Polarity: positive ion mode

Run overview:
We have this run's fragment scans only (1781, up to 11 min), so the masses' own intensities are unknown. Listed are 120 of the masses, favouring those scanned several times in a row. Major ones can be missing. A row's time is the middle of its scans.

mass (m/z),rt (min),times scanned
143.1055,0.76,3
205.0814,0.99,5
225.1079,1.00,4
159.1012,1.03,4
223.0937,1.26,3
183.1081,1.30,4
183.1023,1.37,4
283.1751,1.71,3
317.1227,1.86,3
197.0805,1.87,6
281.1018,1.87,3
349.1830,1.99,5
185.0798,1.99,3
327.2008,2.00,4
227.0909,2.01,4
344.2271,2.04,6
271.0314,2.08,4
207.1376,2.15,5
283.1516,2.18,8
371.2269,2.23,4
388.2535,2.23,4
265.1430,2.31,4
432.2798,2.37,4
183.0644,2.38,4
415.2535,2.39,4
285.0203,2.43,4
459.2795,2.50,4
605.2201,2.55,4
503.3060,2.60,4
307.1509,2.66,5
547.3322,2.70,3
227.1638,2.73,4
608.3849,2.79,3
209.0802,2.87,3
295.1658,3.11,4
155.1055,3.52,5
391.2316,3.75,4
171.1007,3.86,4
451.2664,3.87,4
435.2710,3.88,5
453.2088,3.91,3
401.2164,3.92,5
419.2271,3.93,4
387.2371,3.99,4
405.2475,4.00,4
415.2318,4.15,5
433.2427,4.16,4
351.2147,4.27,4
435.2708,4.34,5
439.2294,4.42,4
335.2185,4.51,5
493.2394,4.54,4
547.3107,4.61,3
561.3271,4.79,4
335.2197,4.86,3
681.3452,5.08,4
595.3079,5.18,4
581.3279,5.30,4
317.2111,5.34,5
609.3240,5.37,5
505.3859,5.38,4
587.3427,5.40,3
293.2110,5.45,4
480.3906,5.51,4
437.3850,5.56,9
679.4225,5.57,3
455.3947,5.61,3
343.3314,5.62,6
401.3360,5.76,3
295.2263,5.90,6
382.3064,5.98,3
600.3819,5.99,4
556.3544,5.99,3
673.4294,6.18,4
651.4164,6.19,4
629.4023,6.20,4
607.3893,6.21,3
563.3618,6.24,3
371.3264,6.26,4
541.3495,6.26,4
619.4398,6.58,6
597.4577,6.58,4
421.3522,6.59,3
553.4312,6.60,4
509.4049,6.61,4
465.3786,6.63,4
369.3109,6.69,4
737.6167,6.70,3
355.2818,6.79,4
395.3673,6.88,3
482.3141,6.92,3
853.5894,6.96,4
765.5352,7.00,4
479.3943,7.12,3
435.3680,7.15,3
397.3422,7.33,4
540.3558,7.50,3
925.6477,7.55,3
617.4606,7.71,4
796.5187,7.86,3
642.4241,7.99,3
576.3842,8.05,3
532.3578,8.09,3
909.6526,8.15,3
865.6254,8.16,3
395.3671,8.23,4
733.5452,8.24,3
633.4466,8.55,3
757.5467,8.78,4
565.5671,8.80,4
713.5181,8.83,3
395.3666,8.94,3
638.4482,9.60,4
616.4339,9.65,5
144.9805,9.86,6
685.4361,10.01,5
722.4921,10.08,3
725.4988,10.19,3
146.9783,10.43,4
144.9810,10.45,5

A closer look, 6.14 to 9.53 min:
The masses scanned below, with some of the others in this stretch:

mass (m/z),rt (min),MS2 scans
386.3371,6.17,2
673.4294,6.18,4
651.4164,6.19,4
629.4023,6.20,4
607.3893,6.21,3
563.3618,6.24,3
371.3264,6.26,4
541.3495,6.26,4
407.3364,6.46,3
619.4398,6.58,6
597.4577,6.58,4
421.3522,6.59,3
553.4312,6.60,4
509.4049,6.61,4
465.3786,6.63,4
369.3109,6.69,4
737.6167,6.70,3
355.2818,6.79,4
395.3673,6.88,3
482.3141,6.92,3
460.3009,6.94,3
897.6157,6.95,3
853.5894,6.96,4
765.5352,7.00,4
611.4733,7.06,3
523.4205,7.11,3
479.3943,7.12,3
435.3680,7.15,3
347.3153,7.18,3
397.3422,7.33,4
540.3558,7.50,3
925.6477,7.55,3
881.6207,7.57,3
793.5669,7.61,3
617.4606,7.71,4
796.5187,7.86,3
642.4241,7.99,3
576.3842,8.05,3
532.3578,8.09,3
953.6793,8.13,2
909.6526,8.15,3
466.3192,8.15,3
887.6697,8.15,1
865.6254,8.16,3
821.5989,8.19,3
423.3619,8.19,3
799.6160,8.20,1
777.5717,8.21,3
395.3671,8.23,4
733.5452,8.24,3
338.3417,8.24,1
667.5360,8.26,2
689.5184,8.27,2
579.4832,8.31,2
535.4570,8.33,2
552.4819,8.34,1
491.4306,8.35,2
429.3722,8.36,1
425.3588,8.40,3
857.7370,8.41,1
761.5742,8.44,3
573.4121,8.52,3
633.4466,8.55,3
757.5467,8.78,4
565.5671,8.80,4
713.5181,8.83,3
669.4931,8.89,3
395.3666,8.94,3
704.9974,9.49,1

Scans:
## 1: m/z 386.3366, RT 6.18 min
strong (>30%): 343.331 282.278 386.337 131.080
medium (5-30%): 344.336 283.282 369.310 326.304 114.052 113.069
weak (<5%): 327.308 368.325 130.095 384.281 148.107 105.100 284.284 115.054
Mass differences fit NH3 to 369.310, HNCO to 343.331.

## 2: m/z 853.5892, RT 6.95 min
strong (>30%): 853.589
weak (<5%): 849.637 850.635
Ion formula probably C42H86NaO15+. This ion alone may not settle the call.

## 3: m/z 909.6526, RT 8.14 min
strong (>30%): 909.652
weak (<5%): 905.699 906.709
Ion formula probably C46H94NaO15+. This ion alone may not settle the call.

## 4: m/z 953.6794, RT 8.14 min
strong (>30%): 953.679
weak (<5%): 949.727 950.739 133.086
Ion formula probably C48H98NaO16+. This ion alone may not settle the call.

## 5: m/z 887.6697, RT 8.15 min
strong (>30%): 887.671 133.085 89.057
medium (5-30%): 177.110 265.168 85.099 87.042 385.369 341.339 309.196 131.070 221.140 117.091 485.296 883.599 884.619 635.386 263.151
Low-mass fragments fit 131.070 C6H11O3+, 117.091 C6H13O2+.

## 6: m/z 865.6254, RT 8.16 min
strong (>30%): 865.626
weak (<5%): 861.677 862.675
Ion formula probably C44H90NaO14+. This ion alone may not settle the call.

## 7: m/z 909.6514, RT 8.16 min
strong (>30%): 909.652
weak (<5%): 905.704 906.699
Ion formula probably C46H94NaO15+. This ion alone may not settle the call.

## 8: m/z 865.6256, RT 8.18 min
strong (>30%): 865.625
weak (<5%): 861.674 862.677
Ion formula probably C44H90NaO14+. This ion alone may not settle the call.

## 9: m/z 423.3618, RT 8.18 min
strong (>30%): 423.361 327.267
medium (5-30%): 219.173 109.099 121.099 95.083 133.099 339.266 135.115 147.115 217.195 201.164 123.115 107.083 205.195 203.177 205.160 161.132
Ion C30H47O+, likely [M+H]+ of C30H46O; structure open.

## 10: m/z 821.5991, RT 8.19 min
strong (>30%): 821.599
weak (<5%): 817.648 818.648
Ion formula probably C42H86NaO13+. This ion alone may not settle the call.

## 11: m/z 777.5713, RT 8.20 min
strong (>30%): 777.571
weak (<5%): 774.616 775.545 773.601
Ion formula probably C40H82NaO12+. This ion alone may not settle the call.

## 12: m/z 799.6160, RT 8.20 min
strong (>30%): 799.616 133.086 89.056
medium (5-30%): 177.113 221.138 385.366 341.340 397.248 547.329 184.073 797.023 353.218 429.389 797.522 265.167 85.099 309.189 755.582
Ion formula probably C42H87O13+. A better scan would help confirm this.

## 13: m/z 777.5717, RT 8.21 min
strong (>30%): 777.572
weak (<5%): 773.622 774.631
Ion formula C40H82NaO12+; adduct and structure open. This ion alone may not settle the call.

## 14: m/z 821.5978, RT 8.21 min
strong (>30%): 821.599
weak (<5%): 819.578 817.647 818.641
Ion formula probably C42H86NaO13+. This ion alone may not settle the call.

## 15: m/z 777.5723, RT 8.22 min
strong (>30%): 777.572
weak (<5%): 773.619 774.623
Ion formula probably C40H82NaO12+. This ion alone may not settle the call.

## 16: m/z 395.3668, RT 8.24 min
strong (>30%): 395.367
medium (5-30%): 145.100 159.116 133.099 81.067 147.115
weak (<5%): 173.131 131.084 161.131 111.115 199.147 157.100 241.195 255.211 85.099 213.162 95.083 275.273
Ion formula C29H47+; adduct and structure open. A better scan would help confirm this.

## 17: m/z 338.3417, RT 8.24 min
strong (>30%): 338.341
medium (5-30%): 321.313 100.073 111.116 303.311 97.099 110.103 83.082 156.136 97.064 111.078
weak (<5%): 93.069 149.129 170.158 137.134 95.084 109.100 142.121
Ion formula C22H44NO+; adduct and structure open.

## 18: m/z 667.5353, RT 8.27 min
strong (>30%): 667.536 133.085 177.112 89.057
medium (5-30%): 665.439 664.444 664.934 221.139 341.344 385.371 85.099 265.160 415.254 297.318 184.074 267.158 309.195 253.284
Ion formula probably C36H75O10+. A better scan would help confirm this.

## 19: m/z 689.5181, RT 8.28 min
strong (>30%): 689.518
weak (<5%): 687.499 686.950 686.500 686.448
Ion formula probably C36H74NaO10+. This ion alone may not settle the call.

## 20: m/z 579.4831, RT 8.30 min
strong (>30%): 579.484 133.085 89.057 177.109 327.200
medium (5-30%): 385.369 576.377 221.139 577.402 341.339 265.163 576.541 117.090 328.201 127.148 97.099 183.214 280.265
Ion C32H67O8+, likely [M+H]+ of C32H66O8; structure open.

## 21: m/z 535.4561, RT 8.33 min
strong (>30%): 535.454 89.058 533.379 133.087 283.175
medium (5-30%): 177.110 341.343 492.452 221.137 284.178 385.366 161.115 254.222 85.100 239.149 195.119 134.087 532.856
Ion formula probably C30H63O7+. A better scan would help confirm this.

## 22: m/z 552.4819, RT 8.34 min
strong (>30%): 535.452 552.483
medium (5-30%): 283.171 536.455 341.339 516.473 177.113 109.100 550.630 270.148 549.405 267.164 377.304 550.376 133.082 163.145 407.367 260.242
Ion formula C30H66NO7+; adduct and structure open. A better scan would help confirm this.

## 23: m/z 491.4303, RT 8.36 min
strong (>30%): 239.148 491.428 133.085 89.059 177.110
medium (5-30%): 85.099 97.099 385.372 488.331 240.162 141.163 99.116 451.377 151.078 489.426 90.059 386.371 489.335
Ion C28H59O6+, likely [M+H]+ of C28H58O6; structure open.
Possible structures for C28H58O6 [M+H]+ (probability):
- 38% 2-[2-[2-[2-(2-octadecoxyethoxy)ethoxy]ethoxy]ethoxy]ethanol, CCCCCCCCCCCCCCCCCCOCCOCCOCCOCCOCCO
- 7% CCCCCCCCCCCCOCCOCCOCCOCCOCCOCCCCCC
- 4% CCCCCCCCCCCCCOCCOCCOCCOCCOCCOCCCCC
- 4% CCCCCCCCCC(CCCCCCC)COCCOCCOCCOCCOCCO
- 47% not listed
Peak assignments:
- 99.116 = C7H15+
- 141.163 = C10H21+
- 239.148 = C10H23O6+

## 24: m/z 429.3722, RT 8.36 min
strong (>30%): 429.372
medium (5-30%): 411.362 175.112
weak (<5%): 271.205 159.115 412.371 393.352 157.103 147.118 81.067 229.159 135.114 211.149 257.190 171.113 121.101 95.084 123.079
Ion formula C29H49O2+; adduct and structure open.

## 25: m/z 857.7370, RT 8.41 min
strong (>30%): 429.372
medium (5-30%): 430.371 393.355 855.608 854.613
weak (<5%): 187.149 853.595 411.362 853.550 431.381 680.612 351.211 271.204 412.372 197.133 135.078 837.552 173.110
Ion formula probably C58H97O4+. A better scan would help confirm this.
Peak assignments:
- 411.362 = C29H47O+
- 429.372 = C29H49O2+

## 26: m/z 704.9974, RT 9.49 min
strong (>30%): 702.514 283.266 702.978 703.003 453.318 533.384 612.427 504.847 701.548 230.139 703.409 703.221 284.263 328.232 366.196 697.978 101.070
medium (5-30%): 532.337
Low-mass fragments fit 101.070 C4H9N2O+.

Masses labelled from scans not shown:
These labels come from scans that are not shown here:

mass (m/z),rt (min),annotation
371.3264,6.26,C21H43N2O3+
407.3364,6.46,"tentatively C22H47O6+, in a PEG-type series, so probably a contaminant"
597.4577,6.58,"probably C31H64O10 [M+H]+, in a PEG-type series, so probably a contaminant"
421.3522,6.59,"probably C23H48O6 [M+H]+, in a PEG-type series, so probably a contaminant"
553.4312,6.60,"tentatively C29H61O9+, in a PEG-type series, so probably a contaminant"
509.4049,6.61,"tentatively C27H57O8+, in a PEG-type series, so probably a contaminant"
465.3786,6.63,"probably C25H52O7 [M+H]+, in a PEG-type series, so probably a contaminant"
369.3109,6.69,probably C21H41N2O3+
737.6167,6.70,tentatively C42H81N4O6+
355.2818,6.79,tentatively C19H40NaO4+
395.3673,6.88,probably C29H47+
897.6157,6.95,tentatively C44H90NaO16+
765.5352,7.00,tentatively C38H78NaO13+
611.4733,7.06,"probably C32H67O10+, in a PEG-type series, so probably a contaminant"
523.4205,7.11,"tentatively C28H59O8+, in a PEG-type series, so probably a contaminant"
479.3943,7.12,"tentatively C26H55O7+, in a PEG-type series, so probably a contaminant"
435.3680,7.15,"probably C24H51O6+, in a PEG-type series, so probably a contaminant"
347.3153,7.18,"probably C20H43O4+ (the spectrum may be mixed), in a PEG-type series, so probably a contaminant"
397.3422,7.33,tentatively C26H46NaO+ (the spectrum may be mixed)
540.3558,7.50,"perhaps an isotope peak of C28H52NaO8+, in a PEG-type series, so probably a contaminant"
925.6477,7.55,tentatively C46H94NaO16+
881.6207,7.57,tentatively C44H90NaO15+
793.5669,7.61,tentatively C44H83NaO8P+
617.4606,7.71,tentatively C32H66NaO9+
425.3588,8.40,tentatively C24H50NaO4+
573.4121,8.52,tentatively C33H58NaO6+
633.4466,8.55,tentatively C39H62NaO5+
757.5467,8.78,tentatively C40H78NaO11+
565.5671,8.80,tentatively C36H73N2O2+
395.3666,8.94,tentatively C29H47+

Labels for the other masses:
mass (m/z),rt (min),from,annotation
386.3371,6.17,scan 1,unknown
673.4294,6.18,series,"likely an ethoxylated polymer, in a series with steps of C2H4O"
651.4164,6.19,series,"likely an ethoxylated polymer, in a series with steps of C2H4O"
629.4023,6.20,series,"likely an ethoxylated polymer, in a series with steps of C2H4O"
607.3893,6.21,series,"likely an ethoxylated polymer, in a series with steps of C2H4O"
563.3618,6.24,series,"likely an ethoxylated polymer, in a series with steps of C2H4O"
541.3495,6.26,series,"likely an ethoxylated polymer, in a series with steps of C2H4O"
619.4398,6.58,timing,"probably [M+Na]+ of the molecule that gives 597.4577 (C31H64O10), in a PEG-type series, so probably a contaminant"
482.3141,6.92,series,"likely an ethoxylated polymer, in a series with steps of C2H4O"
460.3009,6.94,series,"likely an ethoxylated polymer, in a series with steps of C2H4O"
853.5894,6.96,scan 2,tentatively C42H86NaO15+
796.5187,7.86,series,"likely an ethoxylated polymer, in a series with steps of C2H4O"
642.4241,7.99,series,"likely an ethoxylated polymer, in a series with steps of C2H4O"
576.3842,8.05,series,"likely an ethoxylated polymer, in a series with steps of C2H4O"
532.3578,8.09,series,"likely an ethoxylated polymer, in a series with steps of C2H4O"
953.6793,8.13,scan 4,"tentatively C48H98NaO16+, in a PEG-type series, so probably a contaminant"
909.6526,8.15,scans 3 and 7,"tentatively C46H94NaO15+, in a PEG-type series, so probably a contaminant"
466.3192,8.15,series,"likely an ethoxylated polymer, in a series with steps of C2H4O"
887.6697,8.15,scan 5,unknown
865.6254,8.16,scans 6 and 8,"tentatively C44H90NaO14+, in a PEG-type series, so probably a contaminant"
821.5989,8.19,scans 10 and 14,"tentatively C42H86NaO13+, in a PEG-type series, so probably a contaminant"
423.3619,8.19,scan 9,probably C30H46O [M+H]+
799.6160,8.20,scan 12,tentatively C42H87O13+
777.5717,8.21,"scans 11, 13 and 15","tentatively C40H82NaO12+, in a PEG-type series, so probably a contaminant"
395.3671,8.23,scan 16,probably C29H47+
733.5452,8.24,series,"likely an ethoxylated polymer, in a series with steps of C2H4O"
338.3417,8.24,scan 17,probably C22H44NO+
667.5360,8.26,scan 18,tentatively C36H75O10+
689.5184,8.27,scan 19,"tentatively C36H74NaO10+, in a PEG-type series, so probably a contaminant"
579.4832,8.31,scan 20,probably C32H66O8 [M+H]+
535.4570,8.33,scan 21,tentatively C30H63O7+
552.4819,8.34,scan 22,probably C30H66NO7+
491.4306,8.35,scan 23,probably C28H58O6 [M+H]+
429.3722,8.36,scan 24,probably C29H49O2+
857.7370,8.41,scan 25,tentatively C58H97O4+
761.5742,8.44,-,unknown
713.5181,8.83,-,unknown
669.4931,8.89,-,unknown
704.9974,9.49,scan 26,unknown

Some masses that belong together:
- At 6.58 min, 2 masses probably come from one molecule, C31H64O10, in a PEG-type series, so probably a contaminant: 597.4577 [M+H]+ and 619.4398 [M+Na]+.